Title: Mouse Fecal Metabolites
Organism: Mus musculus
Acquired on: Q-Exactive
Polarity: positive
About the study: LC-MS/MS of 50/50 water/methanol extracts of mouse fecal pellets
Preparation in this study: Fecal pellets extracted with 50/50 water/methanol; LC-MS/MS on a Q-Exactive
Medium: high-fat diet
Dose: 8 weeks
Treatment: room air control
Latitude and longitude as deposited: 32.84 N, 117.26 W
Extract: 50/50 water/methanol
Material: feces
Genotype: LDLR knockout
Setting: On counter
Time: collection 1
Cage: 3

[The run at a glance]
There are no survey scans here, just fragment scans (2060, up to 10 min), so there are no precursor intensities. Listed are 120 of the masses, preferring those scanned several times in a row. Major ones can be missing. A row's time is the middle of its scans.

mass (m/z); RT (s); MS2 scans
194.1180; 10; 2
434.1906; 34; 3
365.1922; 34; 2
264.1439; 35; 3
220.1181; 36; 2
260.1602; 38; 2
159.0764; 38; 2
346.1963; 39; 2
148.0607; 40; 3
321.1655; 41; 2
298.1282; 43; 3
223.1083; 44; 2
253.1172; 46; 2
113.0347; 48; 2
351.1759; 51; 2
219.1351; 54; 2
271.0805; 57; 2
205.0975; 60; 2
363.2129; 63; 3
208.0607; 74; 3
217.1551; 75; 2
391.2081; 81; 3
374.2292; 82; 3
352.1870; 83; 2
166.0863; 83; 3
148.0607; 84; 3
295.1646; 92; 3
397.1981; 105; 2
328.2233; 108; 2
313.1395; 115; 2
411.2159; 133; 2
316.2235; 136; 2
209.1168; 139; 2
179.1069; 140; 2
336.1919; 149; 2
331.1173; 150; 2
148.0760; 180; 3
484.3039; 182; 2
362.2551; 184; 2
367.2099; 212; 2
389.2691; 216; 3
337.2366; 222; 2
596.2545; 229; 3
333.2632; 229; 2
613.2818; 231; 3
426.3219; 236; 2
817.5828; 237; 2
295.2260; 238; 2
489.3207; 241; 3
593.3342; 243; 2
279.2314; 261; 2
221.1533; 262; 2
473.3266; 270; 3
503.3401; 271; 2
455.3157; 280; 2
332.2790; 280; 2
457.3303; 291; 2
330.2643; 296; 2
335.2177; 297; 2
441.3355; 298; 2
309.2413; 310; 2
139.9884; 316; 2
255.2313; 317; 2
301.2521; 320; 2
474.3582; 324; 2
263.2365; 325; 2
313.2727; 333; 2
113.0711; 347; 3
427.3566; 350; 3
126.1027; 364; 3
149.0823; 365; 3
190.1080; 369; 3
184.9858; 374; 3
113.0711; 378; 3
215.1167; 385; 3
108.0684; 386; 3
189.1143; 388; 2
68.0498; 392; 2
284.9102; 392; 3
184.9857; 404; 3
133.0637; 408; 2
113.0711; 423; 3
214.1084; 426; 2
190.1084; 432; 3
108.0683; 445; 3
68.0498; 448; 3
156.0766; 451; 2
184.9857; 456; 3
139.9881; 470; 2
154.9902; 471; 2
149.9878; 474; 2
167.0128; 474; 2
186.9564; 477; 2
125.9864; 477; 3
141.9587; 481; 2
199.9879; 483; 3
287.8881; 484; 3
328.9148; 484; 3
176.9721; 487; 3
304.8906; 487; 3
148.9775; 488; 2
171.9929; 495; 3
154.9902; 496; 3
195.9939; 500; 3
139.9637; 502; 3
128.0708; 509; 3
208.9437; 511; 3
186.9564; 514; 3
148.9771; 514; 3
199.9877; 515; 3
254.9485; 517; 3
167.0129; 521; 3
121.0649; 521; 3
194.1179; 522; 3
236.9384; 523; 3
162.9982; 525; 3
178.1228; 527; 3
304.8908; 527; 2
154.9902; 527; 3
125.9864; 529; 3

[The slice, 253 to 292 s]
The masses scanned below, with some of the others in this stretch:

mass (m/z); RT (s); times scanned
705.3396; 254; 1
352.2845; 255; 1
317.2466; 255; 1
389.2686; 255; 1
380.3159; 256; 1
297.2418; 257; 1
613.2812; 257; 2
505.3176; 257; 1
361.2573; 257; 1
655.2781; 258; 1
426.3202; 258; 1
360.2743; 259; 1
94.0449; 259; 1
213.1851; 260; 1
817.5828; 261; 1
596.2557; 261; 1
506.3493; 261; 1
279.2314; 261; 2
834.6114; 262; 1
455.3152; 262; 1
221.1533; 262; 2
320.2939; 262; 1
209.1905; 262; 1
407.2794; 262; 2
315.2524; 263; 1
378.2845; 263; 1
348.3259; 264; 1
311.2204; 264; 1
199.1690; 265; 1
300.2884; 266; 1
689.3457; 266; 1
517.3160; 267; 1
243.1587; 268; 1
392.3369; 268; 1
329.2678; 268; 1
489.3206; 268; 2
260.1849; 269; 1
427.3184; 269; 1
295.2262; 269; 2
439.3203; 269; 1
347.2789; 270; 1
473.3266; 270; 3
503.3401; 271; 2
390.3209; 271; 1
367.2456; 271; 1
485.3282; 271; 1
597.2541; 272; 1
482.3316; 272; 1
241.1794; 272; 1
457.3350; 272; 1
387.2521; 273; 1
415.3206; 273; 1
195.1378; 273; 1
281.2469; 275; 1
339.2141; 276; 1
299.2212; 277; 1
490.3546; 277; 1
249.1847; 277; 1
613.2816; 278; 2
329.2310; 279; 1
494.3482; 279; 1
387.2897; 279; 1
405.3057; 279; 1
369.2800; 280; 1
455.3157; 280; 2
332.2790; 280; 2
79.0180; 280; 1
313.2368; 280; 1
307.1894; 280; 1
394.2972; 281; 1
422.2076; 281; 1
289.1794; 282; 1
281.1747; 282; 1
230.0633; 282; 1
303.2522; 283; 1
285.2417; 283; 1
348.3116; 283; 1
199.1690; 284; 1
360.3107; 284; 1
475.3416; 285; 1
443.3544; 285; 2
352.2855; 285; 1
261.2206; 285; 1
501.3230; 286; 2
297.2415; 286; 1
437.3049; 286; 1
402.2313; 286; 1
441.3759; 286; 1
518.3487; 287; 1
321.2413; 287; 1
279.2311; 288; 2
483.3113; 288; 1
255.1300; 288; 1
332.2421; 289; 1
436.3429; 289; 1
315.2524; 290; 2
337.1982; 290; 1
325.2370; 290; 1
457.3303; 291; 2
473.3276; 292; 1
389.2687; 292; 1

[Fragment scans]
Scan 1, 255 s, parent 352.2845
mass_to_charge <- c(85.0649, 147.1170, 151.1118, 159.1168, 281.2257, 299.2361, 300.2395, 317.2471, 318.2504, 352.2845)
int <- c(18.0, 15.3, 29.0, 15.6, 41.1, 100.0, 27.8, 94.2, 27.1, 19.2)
Composition C21H38NO3+; not identified further. Likely class: Steroids and steroid derivatives.
Annotated peaks: m/z 352.2845 C21H38NO3+ (precursor); m/z 317.2471 C21H33O2+; m/z 299.2361 C21H31O+; m/z 281.2257 C21H29+; m/z 159.1168 C12H15+; m/z 151.1118 C10H15O+; m/z 147.1170 C11H15+; m/z 85.0649 C5H9O+

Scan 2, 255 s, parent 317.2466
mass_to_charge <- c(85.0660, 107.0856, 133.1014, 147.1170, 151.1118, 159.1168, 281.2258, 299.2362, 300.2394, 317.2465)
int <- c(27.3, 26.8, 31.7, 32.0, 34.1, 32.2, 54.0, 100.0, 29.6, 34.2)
[M+H]+ of C21H32O2. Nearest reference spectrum pregnenolone, CC(=O)C1CCC2C3CC=C4CC(O)CCC4(C)C3CCC12C; the fit is partial, so an isomer is as likely. Compound class: Lipids and lipid-like molecules / Steroids and steroid derivatives.
Annotated peaks: m/z 317.2465 C21H33O2+ (precursor); m/z 299.2362 C21H31O+; m/z 281.2258 C21H29+; m/z 159.1168 C12H15+; m/z 151.1118 C10H15O+; m/z 147.1170 C11H15+; m/z 133.1014 C10H13+; m/z 107.0856 C8H11+; m/z 85.0660 C5H9O+

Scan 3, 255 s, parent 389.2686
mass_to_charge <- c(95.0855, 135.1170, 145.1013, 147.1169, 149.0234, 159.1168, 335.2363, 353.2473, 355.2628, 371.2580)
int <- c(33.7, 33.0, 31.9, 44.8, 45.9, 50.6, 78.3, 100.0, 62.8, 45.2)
Composition C24H37O4+; not identified further. Likely class: Steroids and steroid derivatives.
Annotated peaks: m/z 371.2580 C24H35O3+; m/z 353.2473 C24H33O2+; m/z 335.2363 C24H31O+; m/z 159.1168 C12H15+; m/z 149.0234 C8H5O3+; m/z 147.1169 C11H15+; m/z 145.1013 C11H13+; m/z 135.1170 C10H15+; m/z 95.0855 C7H11+
Possible structures for C24H36O4 [M+H]+ (probability): 3,7-Diketocholanic acid, CC(CCC(=O)O)C1CCC2C3C(=O)CC4CC(=O)CCC4(C)C3CCC12C (0.07); 3,6-Diketocholanic acid, CC(CCC(=O)O)C1CCC2C3CC(=O)C4CC(=O)CCC4(C)C3CCC12C (0.04); other (0.89)

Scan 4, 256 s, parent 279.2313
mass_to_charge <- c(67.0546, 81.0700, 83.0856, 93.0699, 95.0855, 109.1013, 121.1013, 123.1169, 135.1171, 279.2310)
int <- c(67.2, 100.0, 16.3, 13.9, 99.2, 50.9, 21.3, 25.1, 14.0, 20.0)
Composition C18H31O2+; not identified further. Likely class: Fatty Acyls.
Annotated peaks: m/z 279.2310 C18H31O2+ (precursor); m/z 135.1171 C10H15+; m/z 123.1169 C9H15+; m/z 109.1013 C8H13+; m/z 95.0855 C7H11+; m/z 93.0699 C7H9+; m/z 83.0856 C6H11+; m/z 81.0700 C6H9+; m/z 67.0546 C5H7+

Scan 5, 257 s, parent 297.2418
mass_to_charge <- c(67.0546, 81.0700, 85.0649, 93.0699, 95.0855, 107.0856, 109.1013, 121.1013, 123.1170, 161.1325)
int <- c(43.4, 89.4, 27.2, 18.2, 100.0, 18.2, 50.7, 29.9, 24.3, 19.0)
Tentatively the lipid FA 18:1;O2 (C18H34O4, [M+H-H2O]+).
Annotated peaks: m/z 161.1325 C12H17+; m/z 123.1170 C9H15+; m/z 109.1013 C8H13+; m/z 107.0856 C8H11+; m/z 95.0855 C7H11+; m/z 93.0699 C7H9+; m/z 85.0649 C5H9O+; m/z 81.0700 C6H9+; m/z 67.0546 C5H7+

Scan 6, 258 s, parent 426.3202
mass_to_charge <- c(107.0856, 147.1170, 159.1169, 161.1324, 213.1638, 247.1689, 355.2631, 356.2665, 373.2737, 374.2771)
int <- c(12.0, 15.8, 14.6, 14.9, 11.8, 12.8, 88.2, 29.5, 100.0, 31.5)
cholic acid, CC(CCC(=O)O)C1CCC2C3C(O)CC4CC(O)CCC4(C)C3CC(O)C12C or a close isomer (C24H40O5, [M+NH4]+). Likely class: Steroids and steroid derivatives.
Annotated peaks: m/z 373.2737 C24H37O3+; m/z 355.2631 C24H35O2+; m/z 213.1638 C16H21+; m/z 161.1324 C12H17+; m/z 159.1169 C12H15+; m/z 147.1170 C11H15+; m/z 107.0856 C8H11+
Possible structures for C24H40O5 [M+NH4]+ (probability): cholic acid, CC(CCC(=O)O)C1CCC2C3C(O)CC4CC(O)CCC4(C)C3CC(O)C12C (0.45); Muricholic acid, CC(CCC(=O)O)C1CCC2C3C(O)C(O)C4CC(O)CCC4(C)C3CCC12C (0.10); CC(CCC(=O)O)C1C(O)CC2C3C(O)CC4CCCCC4(C)C3CC(O)C21C (0.07); CC(CCC(=O)O)C1CC(O)C2C3CCC4CC(O)CCC4(C)C3C(O)CC12C (0.05); 1,3,12-Trihydroxycholan-24-oic acid, CC(CCC(=O)O)C1CCC2C3CCC4CC(O)CC(O)C4(C)C3CC(O)C12C (0.04); other (0.29)

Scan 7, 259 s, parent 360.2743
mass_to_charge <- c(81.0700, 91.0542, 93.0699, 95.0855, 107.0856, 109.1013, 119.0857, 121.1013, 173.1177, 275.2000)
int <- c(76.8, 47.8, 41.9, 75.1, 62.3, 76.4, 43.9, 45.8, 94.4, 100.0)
Composition C19H38NO5+; not identified further.
Annotated peaks: m/z 275.2000 C18H27O2+; m/z 173.1177 C9H17O3+; m/z 119.0857 C9H11+; m/z 109.1013 C8H13+; m/z 107.0856 C8H11+; m/z 95.0855 C7H11+; m/z 93.0699 C7H9+; m/z 91.0542 C7H7+; m/z 81.0700 C6H9+

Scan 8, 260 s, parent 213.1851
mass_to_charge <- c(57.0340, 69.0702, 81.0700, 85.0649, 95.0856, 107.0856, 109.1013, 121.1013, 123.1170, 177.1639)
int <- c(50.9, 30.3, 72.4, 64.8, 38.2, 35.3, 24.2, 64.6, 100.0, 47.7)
Ion C13H25O2+, likely [M+H]+ of C13H24O2; structure open.
Annotated peaks: m/z 177.1639 C13H21+; m/z 123.1170 C9H15+; m/z 109.1013 C8H13+; m/z 107.0856 C8H11+; m/z 95.0856 C7H11+; m/z 85.0649 C5H9O+; m/z 81.0700 C6H9+; m/z 69.0702 C5H9+; m/z 57.0340 C3H5O+

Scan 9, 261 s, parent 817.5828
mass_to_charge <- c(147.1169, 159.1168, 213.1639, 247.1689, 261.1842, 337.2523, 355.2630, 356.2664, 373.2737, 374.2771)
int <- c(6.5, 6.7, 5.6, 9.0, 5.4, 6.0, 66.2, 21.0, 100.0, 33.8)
Elutes with scan 6, and together they fit one molecule, C24H40O5, as [M+NH4]+ there and [2M+H]+ here. The ion is then C48H81O10+.
Annotated peaks: m/z 373.2737 C24H37O3+; m/z 355.2630 C24H35O2+; m/z 337.2523 C24H33O+; m/z 261.1842 C17H25O2+; m/z 247.1689 C16H23O2+; m/z 213.1639 C16H21+; m/z 159.1168 C12H15+; m/z 147.1169 C11H15+

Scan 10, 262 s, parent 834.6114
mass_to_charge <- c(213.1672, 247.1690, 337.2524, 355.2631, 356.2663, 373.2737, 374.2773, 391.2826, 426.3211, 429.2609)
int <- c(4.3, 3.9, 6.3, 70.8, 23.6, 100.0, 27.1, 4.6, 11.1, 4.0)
Comes out with scan 6, and together they fit one molecule, C24H40O5, as [M+NH4]+ there and [2M+NH4]+ here. So this ion is probably C48H84NO10+.
Annotated peaks: m/z 426.3211 C24H44NO5+; m/z 391.2826 C24H39O4+; m/z 373.2737 C24H37O3+; m/z 355.2631 C24H35O2+; m/z 337.2524 C24H33O+

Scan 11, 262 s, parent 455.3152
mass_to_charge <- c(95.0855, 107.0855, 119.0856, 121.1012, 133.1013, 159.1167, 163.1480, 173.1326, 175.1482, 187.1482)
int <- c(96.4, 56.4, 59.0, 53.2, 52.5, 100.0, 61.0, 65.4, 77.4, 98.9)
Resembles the [M+H-H2O]+ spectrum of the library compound (C=C(C)C1CCC2(C(=O)O)CCC3(C)C(CCC4C5(C)CCC(=O)C(C)(C)C5C(O)CC43C)C12, m/z 453.3363); the precursor differs by +O -CH2. Ion formula C29H43O4+. Treat the relationship as a lead only.
Annotated peaks: m/z 187.1482 C14H19+; m/z 175.1482 C13H19+; m/z 173.1326 C13H17+; m/z 163.1480 C12H19+; m/z 159.1167 C12H15+; m/z 133.1013 C10H13+; m/z 119.0856 C9H11+; m/z 107.0855 C8H11+

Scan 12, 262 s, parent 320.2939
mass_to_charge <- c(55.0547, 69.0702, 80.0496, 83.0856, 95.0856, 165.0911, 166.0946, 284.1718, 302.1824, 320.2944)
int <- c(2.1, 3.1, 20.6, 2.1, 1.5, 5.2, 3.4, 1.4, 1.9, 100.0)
Composition C21H38NO+; not identified further.
Annotated peaks: m/z 320.2944 C21H38NO+ (precursor); m/z 95.0856 C7H11+; m/z 83.0856 C6H11+; m/z 80.0496 C5H6N+; m/z 69.0702 C5H9+; m/z 55.0547 C4H7+

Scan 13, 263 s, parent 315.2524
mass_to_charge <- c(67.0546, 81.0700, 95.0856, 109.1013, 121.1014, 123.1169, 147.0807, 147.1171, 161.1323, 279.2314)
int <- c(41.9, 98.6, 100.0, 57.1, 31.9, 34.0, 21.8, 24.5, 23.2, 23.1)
Ion C18H35O4+, likely [M+H]+ of C18H34O4; structure open.
Annotated peaks: m/z 279.2314 C18H31O2+; m/z 161.1323 C12H17+; m/z 147.1171 C11H15+; m/z 147.0807 C10H11O+; m/z 123.1169 C9H15+; m/z 109.1013 C8H13+; m/z 95.0856 C7H11+; m/z 81.0700 C6H9+; m/z 67.0546 C5H7+
Possible structures for C18H34O4 [M+H]+ (probability): 18-hydroxy-(9,10)-epoxy-octadecanoate, O=C(O)CCCCCCCC1OC1CCCCCCCCO (0.10); other (0.90)

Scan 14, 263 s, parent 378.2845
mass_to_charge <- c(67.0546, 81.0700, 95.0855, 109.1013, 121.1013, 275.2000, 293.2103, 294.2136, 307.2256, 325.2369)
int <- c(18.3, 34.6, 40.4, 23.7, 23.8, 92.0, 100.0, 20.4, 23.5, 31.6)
Ion C19H40NO6+, likely [M+NH4]+ of C19H36O6; structure open. Likely class: Fatty Acyls.
Annotated peaks: m/z 325.2369 C19H33O4+; m/z 307.2256 C19H31O3+; m/z 293.2103 C18H29O3+; m/z 275.2000 C18H27O2+; m/z 109.1013 C8H13+; m/z 95.0855 C7H11+; m/z 81.0700 C6H9+; m/z 67.0546 C5H7+

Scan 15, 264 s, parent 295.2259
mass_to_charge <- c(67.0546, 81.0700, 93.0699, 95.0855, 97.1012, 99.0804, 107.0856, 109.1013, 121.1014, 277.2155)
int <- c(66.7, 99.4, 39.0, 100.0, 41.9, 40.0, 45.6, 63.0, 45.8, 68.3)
Composition C18H31O3+; not identified further.
Annotated peaks: m/z 277.2155 C18H29O2+; m/z 109.1013 C8H13+; m/z 107.0856 C8H11+; m/z 99.0804 C6H11O+; m/z 97.1012 C7H13+; m/z 95.0855 C7H11+; m/z 93.0699 C7H9+; m/z 81.0700 C6H9+; m/z 67.0546 C5H7+

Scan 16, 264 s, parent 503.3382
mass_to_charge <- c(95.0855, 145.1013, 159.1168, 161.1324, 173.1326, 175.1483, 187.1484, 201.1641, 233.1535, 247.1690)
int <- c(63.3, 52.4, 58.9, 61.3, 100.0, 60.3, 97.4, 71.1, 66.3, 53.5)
[M+H]+ of C30H46O6. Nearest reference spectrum ilexgeninA, CC1CCC2(C(=O)O)CCC3(C)C(=CCC4C5(C)CCC(O)C(C)(C(=O)O)C5CCC43C)C2C1(C)O; the fit is partial, so an isomer is as likely. (Prenol lipids).
Annotated peaks: m/z 247.1690 C16H23O2+; m/z 201.1641 C15H21+; m/z 187.1484 C14H19+; m/z 175.1483 C13H19+; m/z 173.1326 C13H17+; m/z 161.1324 C12H17+; m/z 159.1168 C12H15+; m/z 145.1013 C11H13+; m/z 95.0855 C7H11+

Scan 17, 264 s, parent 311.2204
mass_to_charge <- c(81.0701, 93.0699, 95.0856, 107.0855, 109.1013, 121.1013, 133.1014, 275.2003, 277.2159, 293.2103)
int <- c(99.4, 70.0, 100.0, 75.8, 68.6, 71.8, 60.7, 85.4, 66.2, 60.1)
Precursor ion composition C18H31O4+; no structure assigned.
Annotated peaks: m/z 293.2103 C18H29O3+; m/z 275.2003 C18H27O2+; m/z 133.1014 C10H13+; m/z 109.1013 C8H13+; m/z 107.0855 C8H11+; m/z 95.0856 C7H11+; m/z 93.0699 C7H9+; m/z 81.0701 C6H9+

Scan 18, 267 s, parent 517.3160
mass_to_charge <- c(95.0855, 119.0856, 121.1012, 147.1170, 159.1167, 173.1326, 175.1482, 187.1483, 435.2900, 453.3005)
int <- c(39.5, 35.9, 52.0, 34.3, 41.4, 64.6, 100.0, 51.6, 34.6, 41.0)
Level 3: related to the [M+H]+ ion of ilexgeninA, CC1CCC2(C(=O)O)CCC3(C)C(=CCC4C5(C)CCC(O)C(C)(C(=O)O)C5CCC43C)C2C1(C)O, with +O -H2 (+13.9793 Da). So [M+H]+ of C30H44O7. Likely change: CH2 oxidized to a carbonyl. Treat the relationship as a lead only.
Annotated peaks: m/z 453.3005 C29H41O4+; m/z 435.2900 C29H39O3+; m/z 187.1483 C14H19+; m/z 175.1482 C13H19+; m/z 173.1326 C13H17+; m/z 159.1167 C12H15+; m/z 147.1170 C11H15+; m/z 119.0856 C9H11+; m/z 95.0855 C7H11+

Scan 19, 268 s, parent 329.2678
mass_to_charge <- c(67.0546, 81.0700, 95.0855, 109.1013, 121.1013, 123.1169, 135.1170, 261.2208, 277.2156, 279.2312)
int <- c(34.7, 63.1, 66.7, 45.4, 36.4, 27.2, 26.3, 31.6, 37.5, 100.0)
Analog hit: FA 18:1;O methyl ester | [M+H-H2O]+ | delta +34.0055 | +H2O2. That gives C19H37O4+. The formula is firmer than the structure.
Annotated peaks: m/z 279.2312 C18H31O2+; m/z 135.1170 C10H15+; m/z 123.1169 C9H15+; m/z 109.1013 C8H13+; m/z 95.0855 C7H11+; m/z 81.0700 C6H9+; m/z 67.0546 C5H7+

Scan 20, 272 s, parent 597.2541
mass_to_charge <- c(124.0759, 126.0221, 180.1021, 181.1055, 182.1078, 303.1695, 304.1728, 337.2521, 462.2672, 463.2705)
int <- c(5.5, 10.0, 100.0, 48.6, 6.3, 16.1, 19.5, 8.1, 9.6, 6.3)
Tentatively 3-Sulfocholyltaurine, CC(CCC(=O)NCCS(=O)(=O)O)C1CCC2C3C(O)CC4CC(OS(=O)(=O)O)CCC4(C)C3CC(O)C12C or a related isomer (C26H45NO10S2, [M+H]+). Likely class: Steroids and steroid derivatives. What was isolated is the M+1 isotope of that ion.

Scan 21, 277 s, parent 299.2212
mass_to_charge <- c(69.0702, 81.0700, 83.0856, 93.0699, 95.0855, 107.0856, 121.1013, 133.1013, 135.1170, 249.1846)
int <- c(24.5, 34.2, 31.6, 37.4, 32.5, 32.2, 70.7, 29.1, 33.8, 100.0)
Composition C17H31O4+; not identified further.
Annotated peaks: m/z 249.1846 C16H25O2+; m/z 135.1170 C10H15+; m/z 133.1013 C10H13+; m/z 107.0856 C8H11+; m/z 95.0855 C7H11+; m/z 93.0699 C7H9+; m/z 83.0856 C6H11+; m/z 81.0700 C6H9+; m/z 69.0702 C5H9+

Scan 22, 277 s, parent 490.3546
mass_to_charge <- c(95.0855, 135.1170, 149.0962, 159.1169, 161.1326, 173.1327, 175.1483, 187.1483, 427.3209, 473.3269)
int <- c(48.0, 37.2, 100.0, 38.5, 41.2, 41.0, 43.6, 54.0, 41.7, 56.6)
Ion C29H48NO5+, likely [M+NH4]+ of C29H44O5; structure open.
Annotated peaks: m/z 473.3269 C29H45O5+; m/z 427.3209 C28H43O3+; m/z 187.1483 C14H19+; m/z 175.1483 C13H19+; m/z 173.1327 C13H17+; m/z 161.1326 C12H17+; m/z 159.1169 C12H15+; m/z 149.0962 C10H13O+; m/z 135.1170 C10H15+; m/z 95.0855 C7H11+

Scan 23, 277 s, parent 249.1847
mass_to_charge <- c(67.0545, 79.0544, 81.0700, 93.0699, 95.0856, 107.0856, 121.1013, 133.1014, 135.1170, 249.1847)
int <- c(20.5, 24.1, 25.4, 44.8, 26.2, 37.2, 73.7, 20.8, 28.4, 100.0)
Composition C16H25O2+; not identified further.
Annotated peaks: m/z 249.1847 C16H25O2+ (precursor); m/z 135.1170 C10H15+; m/z 133.1014 C10H13+; m/z 107.0856 C8H11+; m/z 95.0856 C7H11+; m/z 93.0699 C7H9+; m/z 81.0700 C6H9+; m/z 79.0544 C6H7+; m/z 67.0545 C5H7+

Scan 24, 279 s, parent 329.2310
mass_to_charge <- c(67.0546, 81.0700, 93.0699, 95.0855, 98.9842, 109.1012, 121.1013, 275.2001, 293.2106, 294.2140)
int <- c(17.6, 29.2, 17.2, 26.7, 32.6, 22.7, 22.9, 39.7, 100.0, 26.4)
Ion C18H33O5+, likely [M+H]+ of C18H32O5; structure open. Likely class: Fatty Acyls.
Annotated peaks: m/z 293.2106 C18H29O3+; m/z 275.2001 C18H27O2+; m/z 109.1012 C8H13+; m/z 95.0855 C7H11+; m/z 93.0699 C7H9+; m/z 81.0700 C6H9+; m/z 67.0546 C5H7+

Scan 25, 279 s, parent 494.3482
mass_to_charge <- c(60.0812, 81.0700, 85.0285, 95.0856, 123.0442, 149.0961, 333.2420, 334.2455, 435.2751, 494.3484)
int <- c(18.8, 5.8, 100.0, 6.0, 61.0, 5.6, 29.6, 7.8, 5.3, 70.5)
Fragments are those of a acylcarnitine. Mass fits CAR 21:4;O2, C28H47NO6, as [M+H]+.
Annotated peaks: m/z 494.3484 C28H48NO6+ (precursor); m/z 435.2751 C25H39O6+; m/z 333.2420 C21H33O3+; m/z 149.0961 C10H13O+; m/z 123.0442 C7H7O2+; m/z 95.0856 C7H11+; m/z 85.0285 C4H5O2+; m/z 81.0700 C6H9+; m/z 60.0812 C3H10N+

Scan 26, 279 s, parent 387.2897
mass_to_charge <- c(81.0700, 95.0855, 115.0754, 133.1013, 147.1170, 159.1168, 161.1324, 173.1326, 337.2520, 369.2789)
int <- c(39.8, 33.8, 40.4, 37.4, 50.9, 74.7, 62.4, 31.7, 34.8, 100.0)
Composition C25H39O3+; not identified further. Likely class: Steroids and steroid derivatives.
Annotated peaks: m/z 369.2789 C25H37O2+; m/z 337.2520 C24H33O+; m/z 173.1326 C13H17+; m/z 161.1324 C12H17+; m/z 159.1168 C12H15+; m/z 147.1170 C11H15+; m/z 133.1013 C10H13+; m/z 115.0754 C6H11O2+; m/z 95.0855 C7H11+; m/z 81.0700 C6H9+

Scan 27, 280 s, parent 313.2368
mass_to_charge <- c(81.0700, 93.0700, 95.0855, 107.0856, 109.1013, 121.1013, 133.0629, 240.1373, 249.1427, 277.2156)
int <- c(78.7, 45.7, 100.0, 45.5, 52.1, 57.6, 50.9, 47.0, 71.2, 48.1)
Composition C18H33O4+; not identified further.
Annotated peaks: m/z 277.2156 C18H29O2+; m/z 109.1013 C8H13+; m/z 107.0856 C8H11+; m/z 95.0855 C7H11+; m/z 93.0700 C7H9+; m/z 81.0700 C6H9+

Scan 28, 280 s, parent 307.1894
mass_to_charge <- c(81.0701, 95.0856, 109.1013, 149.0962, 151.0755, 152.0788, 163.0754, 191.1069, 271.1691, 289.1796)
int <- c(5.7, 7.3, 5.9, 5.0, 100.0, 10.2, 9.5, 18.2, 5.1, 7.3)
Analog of 5'-Carboxy-alpha-chromanol (Cc1c(C)c2c(c(C)c1O)CCC(C)(CCCC(C)C(=O)O)O2); mass difference -14.0157, -CH2. Likely C18H26O4, observed as [M+H]+. The link is tentative.
Annotated peaks: m/z 289.1796 C18H25O3+; m/z 191.1069 C12H15O2+; m/z 163.0754 C10H11O2+; m/z 151.0755 C9H11O2+; m/z 109.1013 C8H13+; m/z 95.0856 C7H11+; m/z 81.0701 C6H9+

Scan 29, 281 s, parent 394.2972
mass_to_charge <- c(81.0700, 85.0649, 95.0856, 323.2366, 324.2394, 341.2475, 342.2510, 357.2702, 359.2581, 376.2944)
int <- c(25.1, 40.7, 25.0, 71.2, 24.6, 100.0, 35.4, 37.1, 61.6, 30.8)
Composition C23H40NO4+; not identified further. Likely class: Steroids and steroid derivatives.
Annotated peaks: m/z 359.2581 C23H35O3+; m/z 341.2475 C23H33O2+; m/z 323.2366 C23H31O+; m/z 95.0856 C7H11+; m/z 85.0649 C5H9O+; m/z 81.0700 C6H9+

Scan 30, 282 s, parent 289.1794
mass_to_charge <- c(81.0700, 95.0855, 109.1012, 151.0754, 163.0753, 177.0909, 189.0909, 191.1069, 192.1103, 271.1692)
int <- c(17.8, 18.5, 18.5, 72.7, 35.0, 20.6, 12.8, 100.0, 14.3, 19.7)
Elutes with scan 28, and the two masses fit one molecule, C18H26O4, as [M+H]+ there and [M+H-H2O]+ here. So this ion is probably C18H25O3+.
Annotated peaks: m/z 271.1692 C18H23O2+; m/z 191.1069 C12H15O2+; m/z 189.0909 C12H13O2+; m/z 177.0909 C11H13O2+; m/z 163.0753 C10H11O2+; m/z 151.0754 C9H11O2+; m/z 109.1012 C8H13+; m/z 95.0855 C7H11+; m/z 81.0700 C6H9+

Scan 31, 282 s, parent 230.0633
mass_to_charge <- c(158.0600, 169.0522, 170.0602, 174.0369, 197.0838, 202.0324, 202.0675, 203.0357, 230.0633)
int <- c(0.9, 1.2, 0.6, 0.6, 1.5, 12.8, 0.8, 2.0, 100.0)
Ion C13H12NOS+, likely [M+H]+ of C13H11NOS; structure open.
Annotated peaks: m/z 230.0633 C13H12NOS+ (precursor); m/z 202.0675 C12H12NS+; m/z 202.0324 C11H8NOS+; m/z 197.0838 C13H11NO+•; m/z 174.0369 C10H8NS+; m/z 170.0602 C11H8NO+; m/z 158.0600 C10H8NO+
Possible structures for C13H11NOS [M+H]+ (probability): CCN1C(=O)c2cccc3c(S)ccc1c23 (in silico) (0.13); other (0.87)

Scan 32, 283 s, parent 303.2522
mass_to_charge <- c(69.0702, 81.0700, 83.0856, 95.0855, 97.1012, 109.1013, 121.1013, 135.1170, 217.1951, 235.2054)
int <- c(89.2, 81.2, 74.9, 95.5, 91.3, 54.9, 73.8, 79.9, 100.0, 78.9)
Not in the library, but it fragments like Nephrosteranic acid (CCCCCCCCCCCC1OC(=O)C(C)C1C(=O)O) offset by +4.0313 = +H4. Likely C17H34O4, observed as [M+H]+. The scaffold is a hypothesis.
Annotated peaks: m/z 235.2054 C16H27O+; m/z 217.1951 C16H25+; m/z 135.1170 C10H15+; m/z 109.1013 C8H13+; m/z 97.1012 C7H13+; m/z 95.0855 C7H11+; m/z 83.0856 C6H11+; m/z 81.0700 C6H9+; m/z 69.0702 C5H9+

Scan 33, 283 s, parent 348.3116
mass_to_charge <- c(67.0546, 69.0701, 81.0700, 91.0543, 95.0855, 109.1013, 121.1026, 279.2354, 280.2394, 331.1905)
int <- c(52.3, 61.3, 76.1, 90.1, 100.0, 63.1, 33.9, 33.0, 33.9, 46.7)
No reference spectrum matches. Ranked ion formulas (unconfirmed): C19H42NO4+ 0.34. By mass alone: 109.1013 C8H13+, 95.0855 C7H11+, 91.0543 C7H7+, 81.0700 C6H9+, 69.0701 C5H9+, 67.0546 C5H7+. Possible markers: 91.0543 (benzyl or tropylium).

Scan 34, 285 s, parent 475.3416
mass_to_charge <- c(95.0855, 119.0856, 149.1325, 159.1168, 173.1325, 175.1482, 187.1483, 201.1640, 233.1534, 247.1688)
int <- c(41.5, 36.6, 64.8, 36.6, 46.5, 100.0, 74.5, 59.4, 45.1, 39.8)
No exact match. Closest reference: ilexgeninA, CC1CCC2(C(=O)O)CCC3(C)C(=CCC4C5(C)CCC(O)C(C)(C(=O)O)C5CCC43C)C2C1(C)O ([M+H]+ 503.3367), shifted by -27.9949 (-CO). Formula C29H46O5, [M+H]+. The scaffold is a hypothesis.
Annotated peaks: m/z 247.1688 C16H23O2+; m/z 201.1640 C15H21+; m/z 187.1483 C14H19+; m/z 175.1482 C13H19+; m/z 173.1325 C13H17+; m/z 159.1168 C12H15+; m/z 149.1325 C11H17+; m/z 119.0856 C9H11+; m/z 95.0855 C7H11+

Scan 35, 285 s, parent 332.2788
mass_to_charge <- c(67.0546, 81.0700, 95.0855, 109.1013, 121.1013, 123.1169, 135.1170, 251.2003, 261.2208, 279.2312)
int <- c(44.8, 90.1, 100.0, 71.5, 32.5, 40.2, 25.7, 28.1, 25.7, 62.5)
Ion C18H38NO4+, likely [M+NH4]+ of C18H34O4; structure open.
Annotated peaks: m/z 279.2312 C18H31O2+; m/z 261.2208 C18H29O+; m/z 251.2003 C16H27O2+; m/z 135.1170 C10H15+; m/z 123.1169 C9H15+; m/z 109.1013 C8H13+; m/z 95.0855 C7H11+; m/z 81.0700 C6H9+; m/z 67.0546 C5H7+

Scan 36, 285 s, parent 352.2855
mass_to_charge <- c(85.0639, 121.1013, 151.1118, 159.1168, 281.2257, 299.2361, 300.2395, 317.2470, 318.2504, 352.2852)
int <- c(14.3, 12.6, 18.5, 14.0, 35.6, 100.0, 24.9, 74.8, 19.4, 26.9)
Ion C21H38NO3+, likely [M+NH4]+ of C21H34O3; structure open. Likely class: Steroids and steroid derivatives.
Annotated peaks: m/z 352.2852 C21H38NO3+ (precursor); m/z 317.2470 C21H33O2+; m/z 299.2361 C21H31O+; m/z 281.2257 C21H29+; m/z 159.1168 C12H15+; m/z 151.1118 C10H15O+; m/z 85.0639 C5H9O+
Possible structures for C21H34O3 [M+NH4]+ (probability): 5alpha-pregnan-3alpha,11beta-diol-20-one, CC(=O)C1CCC2C3CCC4CC(O)CCC4(C)C3C(O)CC12C (0.14); CC(=O)C1CCC2C3CC(O)C4CC(O)CCC4(C)C3CCC12C (0.10); 3alpha,12alpha-Dihydroxy-5beta-pregnan-20-one, CC(=O)C1CCC2C3CCC4CC(O)CCC4(C)C3CC(O)C12C (0.04); CC(=O)C1(O)CCC2C3CCC4CC(O)CCC4(C)C3CCC21C (0.04); other (0.68)

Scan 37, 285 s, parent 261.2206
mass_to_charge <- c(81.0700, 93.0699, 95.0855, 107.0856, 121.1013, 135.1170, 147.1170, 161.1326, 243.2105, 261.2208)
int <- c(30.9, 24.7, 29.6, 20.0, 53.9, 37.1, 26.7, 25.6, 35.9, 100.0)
Composition C18H29O+; not identified further.
Annotated peaks: m/z 261.2208 C18H29O+ (precursor); m/z 243.2105 C18H27+; m/z 161.1326 C12H17+; m/z 147.1170 C11H15+; m/z 135.1170 C10H15+; m/z 107.0856 C8H11+; m/z 95.0855 C7H11+; m/z 93.0699 C7H9+; m/z 81.0700 C6H9+

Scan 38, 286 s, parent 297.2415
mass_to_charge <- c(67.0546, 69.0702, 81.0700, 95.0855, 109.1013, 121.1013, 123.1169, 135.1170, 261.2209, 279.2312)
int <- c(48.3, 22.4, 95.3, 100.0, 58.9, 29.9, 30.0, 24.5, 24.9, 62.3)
Composition C18H33O3+; not identified further.
Annotated peaks: m/z 279.2312 C18H31O2+; m/z 261.2209 C18H29O+; m/z 135.1170 C10H15+; m/z 123.1169 C9H15+; m/z 109.1013 C8H13+; m/z 95.0855 C7H11+; m/z 81.0700 C6H9+; m/z 69.0702 C5H9+; m/z 67.0546 C5H7+

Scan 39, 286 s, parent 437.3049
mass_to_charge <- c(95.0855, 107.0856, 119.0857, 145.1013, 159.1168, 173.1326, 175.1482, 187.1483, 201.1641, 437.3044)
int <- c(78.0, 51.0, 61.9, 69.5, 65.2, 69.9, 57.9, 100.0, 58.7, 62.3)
Composition C29H41O3+; not identified further.
Annotated peaks: m/z 437.3044 C29H41O3+ (precursor); m/z 201.1641 C15H21+; m/z 187.1483 C14H19+; m/z 175.1482 C13H19+; m/z 173.1326 C13H17+; m/z 159.1168 C12H15+; m/z 145.1013 C11H13+; m/z 119.0857 C9H11+; m/z 107.0856 C8H11+; m/z 95.0855 C7H11+

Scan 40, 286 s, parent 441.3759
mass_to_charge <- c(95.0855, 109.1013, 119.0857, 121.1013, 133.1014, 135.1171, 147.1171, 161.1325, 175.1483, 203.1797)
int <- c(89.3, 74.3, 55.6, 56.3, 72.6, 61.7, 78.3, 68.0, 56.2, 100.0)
Composition C30H49O2+; not identified further. Likely class: Prenol lipids.
Annotated peaks: m/z 203.1797 C15H23+; m/z 175.1483 C13H19+; m/z 161.1325 C12H17+; m/z 147.1171 C11H15+; m/z 135.1171 C10H15+; m/z 133.1014 C10H13+; m/z 119.0857 C9H11+; m/z 109.1013 C8H13+; m/z 95.0855 C7H11+

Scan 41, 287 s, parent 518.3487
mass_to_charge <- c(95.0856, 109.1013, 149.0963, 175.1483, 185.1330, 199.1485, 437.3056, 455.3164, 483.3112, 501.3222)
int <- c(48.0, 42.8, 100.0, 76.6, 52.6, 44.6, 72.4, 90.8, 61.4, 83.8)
Ion C30H48NO6+, likely [M+NH4]+ of C30H44O6; structure open.
Annotated peaks: m/z 501.3222 C30H45O6+; m/z 483.3112 C30H43O5+; m/z 455.3164 C29H43O4+; m/z 437.3056 C29H41O3+; m/z 199.1485 C15H19+; m/z 185.1330 C14H17+; m/z 175.1483 C13H19+; m/z 149.0963 C10H13O+; m/z 109.1013 C8H13+; m/z 95.0856 C7H11+

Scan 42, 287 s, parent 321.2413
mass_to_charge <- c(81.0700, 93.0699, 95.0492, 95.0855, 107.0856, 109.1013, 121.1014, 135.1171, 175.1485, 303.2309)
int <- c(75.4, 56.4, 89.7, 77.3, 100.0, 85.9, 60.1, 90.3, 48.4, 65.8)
Ion C20H33O3+, likely [M+H]+ of C20H32O3; structure open.
Annotated peaks: m/z 303.2309 C20H31O2+; m/z 175.1485 C13H19+; m/z 135.1171 C10H15+; m/z 109.1013 C8H13+; m/z 107.0856 C8H11+; m/z 95.0855 C7H11+; m/z 95.0492 C6H7O+; m/z 93.0699 C7H9+; m/z 81.0700 C6H9+

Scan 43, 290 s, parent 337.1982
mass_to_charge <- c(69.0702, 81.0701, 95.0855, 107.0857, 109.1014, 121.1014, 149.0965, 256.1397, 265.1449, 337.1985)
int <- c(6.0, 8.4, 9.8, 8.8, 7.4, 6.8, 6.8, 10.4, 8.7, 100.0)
Ion C17H30NaO5+, likely [M+Na]+ of C17H30O5; structure open. Another ion of the same compound would help confirm this.
Annotated peaks: m/z 337.1985 C17H30NaO5+ (precursor); m/z 149.0965 C10H13O+; m/z 109.1014 C8H13+; m/z 107.0857 C8H11+; m/z 95.0855 C7H11+; m/z 81.0701 C6H9+; m/z 69.0702 C5H9+

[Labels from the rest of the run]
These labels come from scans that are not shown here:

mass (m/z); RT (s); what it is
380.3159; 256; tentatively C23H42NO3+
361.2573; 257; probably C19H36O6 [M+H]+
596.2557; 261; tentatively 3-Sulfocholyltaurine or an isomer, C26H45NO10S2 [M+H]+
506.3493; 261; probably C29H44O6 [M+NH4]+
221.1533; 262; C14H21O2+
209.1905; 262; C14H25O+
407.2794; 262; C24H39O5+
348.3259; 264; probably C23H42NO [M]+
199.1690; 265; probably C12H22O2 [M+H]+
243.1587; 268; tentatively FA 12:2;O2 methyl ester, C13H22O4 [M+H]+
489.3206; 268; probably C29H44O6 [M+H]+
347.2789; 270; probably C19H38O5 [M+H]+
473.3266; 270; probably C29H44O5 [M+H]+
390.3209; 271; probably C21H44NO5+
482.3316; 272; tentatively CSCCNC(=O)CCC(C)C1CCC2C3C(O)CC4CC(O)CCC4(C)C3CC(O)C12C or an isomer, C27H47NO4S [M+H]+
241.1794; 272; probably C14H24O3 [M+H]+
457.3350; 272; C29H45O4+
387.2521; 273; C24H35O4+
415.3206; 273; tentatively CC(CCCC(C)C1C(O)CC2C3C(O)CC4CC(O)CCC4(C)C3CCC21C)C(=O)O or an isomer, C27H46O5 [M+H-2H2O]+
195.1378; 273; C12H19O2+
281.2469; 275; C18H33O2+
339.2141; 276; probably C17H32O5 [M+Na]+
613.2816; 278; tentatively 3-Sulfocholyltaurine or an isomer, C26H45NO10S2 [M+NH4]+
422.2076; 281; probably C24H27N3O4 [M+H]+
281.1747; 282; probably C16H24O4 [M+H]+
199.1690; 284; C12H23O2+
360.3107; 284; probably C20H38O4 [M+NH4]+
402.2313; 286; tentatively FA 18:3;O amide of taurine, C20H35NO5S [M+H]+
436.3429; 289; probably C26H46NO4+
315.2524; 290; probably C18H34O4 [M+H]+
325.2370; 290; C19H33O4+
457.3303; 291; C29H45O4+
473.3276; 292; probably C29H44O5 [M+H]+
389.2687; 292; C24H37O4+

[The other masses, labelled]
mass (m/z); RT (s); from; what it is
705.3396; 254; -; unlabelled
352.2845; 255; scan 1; C21H38NO3+
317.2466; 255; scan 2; tentatively pregnenolone or an isomer, C21H32O2 [M+H]+
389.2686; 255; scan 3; C24H37O4+
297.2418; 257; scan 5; tentatively FA 18:1;O2, C18H34O4 [M+H-H2O]+
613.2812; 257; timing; probably [M+NH4]+ of the molecule that gives 596.2557 (tentatively 3-Sulfocholyltaurine or an isomer)
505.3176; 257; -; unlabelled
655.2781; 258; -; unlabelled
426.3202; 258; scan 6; cholic acid or an isomer, C24H40O5 [M+NH4]+
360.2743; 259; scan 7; C19H38NO5+
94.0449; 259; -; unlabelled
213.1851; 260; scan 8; probably C13H24O2 [M+H]+
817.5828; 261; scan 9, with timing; probably [2M+H]+ of the molecule that gives 426.3202 (cholic acid or an isomer)
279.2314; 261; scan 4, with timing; probably [M+H-2H2O]+ of the molecule that gives 297.2418 (tentatively FA 18:1;O2)
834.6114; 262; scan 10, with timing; probably [2M+NH4]+ of the molecule that gives 426.3202 (cholic acid or an isomer)
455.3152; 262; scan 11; C29H43O4+
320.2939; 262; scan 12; C21H38NO+
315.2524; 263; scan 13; probably C18H34O4 [M+H]+
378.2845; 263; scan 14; probably C19H36O6 [M+NH4]+
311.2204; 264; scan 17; C18H31O4+
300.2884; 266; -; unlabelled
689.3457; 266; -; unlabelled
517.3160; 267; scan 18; probably C30H44O7 [M+H]+
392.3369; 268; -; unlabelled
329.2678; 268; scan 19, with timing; probably [M+H-H2O]+ of the molecule that gives 347.2789 (C19H38O5)
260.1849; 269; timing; probably [M+NH4]+ of the molecule that gives 243.1587 (tentatively FA 12:2;O2 methyl ester)
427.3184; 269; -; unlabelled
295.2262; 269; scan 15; C18H31O3+
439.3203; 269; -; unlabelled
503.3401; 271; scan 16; tentatively ilexgeninA or an isomer, C30H46O6 [M+H]+
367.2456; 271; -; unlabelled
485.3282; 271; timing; probably [M+H-H2O]+ of the molecule that gives 503.3401 (tentatively ilexgeninA or an isomer)
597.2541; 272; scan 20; perhaps an isotope peak of C26H46NO10S2+
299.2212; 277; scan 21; C17H31O4+
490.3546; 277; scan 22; probably C29H44O5 [M+NH4]+
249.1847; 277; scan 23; C16H25O2+
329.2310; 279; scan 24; probably C18H32O5 [M+H]+
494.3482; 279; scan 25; CAR 21:4;O2, C28H47NO6 [M+H]+
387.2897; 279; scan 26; C25H39O3+
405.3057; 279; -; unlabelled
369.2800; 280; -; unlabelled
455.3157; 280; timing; probably [M+H-H2O]+ of the molecule that gives 490.3546 (C29H44O5)
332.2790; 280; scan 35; probably C18H34O4 [M+NH4]+
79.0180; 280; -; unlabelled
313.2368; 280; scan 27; C18H33O4+
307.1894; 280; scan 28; probably C18H26O4 [M+H]+
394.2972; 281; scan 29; C23H40NO4+
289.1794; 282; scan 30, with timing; probably [M+H-H2O]+ of the molecule that gives 307.1894 (C18H26O4)
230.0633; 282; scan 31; probably C13H11NOS [M+H]+
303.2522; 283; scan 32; probably C17H34O4 [M+H]+
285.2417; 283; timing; probably [M+H-H2O]+ of the molecule that gives 303.2522 (C17H34O4)
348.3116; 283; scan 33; unlabelled
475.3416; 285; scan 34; probably C29H46O5 [M+H]+
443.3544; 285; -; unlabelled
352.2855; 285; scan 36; probably C21H34O3 [M+NH4]+
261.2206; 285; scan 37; C18H29O+
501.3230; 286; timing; probably [M+H]+ of the molecule that gives 518.3487 (C30H44O6)
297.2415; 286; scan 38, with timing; probably [M+H-H2O]+ of the molecule that gives 315.2524 (C18H34O4)
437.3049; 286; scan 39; C29H41O3+
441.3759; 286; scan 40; C30H49O2+
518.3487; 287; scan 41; probably C30H44O6 [M+NH4]+
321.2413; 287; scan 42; probably C20H32O3 [M+H]+
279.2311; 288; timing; probably [M+H-2H2O]+ of the molecule that gives 315.2524 (C18H34O4)
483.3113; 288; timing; probably [M+H-H2O]+ of the molecule that gives 518.3487 (C30H44O6)
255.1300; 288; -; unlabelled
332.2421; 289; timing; probably [M+NH4]+ of the molecule that gives 337.1982 (C17H30O5)
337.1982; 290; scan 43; probably C17H30O5 [M+Na]+

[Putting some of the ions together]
- At 257 s, 2 masses probably come from one molecule, tentatively FA 18:1;O2 (C18H34O4): 297.2418 [M+H-H2O]+ and 279.2314 [M+H-2H2O]+.
- At 258 s, 3 masses probably come from one molecule, cholic acid or an isomer (C24H40O5): 426.3202 [M+NH4]+, 817.5828 [2M+H]+ and 834.6114 [2M+NH4]+.
- At 261 s, 2 masses probably come from one molecule, tentatively 3-Sulfocholyltaurine or an isomer (C26H45NO10S2): 596.2557 [M+H]+ and 613.2812 [M+NH4]+.
- At 268 s, 2 masses probably come from one molecule, tentatively FA 12:2;O2 methyl ester (C13H22O4): 243.1587 [M+H]+ and 260.1849 [M+NH4]+.
- At 270 s, 2 masses probably come from one molecule, C19H38O5: 347.2789 [M+H]+ and 329.2678 [M+H-H2O]+.
- At 271 s, 2 masses probably come from one molecule, tentatively ilexgeninA or an isomer (C30H46O6): 503.3401 [M+H]+ and 485.3282 [M+H-H2O]+.
- At 277 s, 2 masses probably come from one molecule, C29H44O5: 490.3546 [M+NH4]+ and 455.3157 [M+H-H2O]+.
- At 280 s, 2 masses probably come from one molecule, C18H26O4: 307.1894 [M+H]+ and 289.1794 [M+H-H2O]+.
- At 283 s, 2 masses probably come from one molecule, C17H34O4: 303.2522 [M+H]+ and 285.2417 [M+H-H2O]+.
- At 287 s, 3 masses probably come from one molecule, C30H44O6: 518.3487 [M+NH4]+, 501.3230 [M+H]+ and 483.3113 [M+H-H2O]+.
- At 290 s, 3 masses probably come from one molecule, C18H34O4: 315.2524 [M+H]+, 297.2415 [M+H-H2O]+ and 279.2311 [M+H-2H2O]+.
- At 290 s, 2 masses probably come from one molecule, C17H30O5: 337.1982 [M+Na]+ and 332.2421 [M+NH4]+.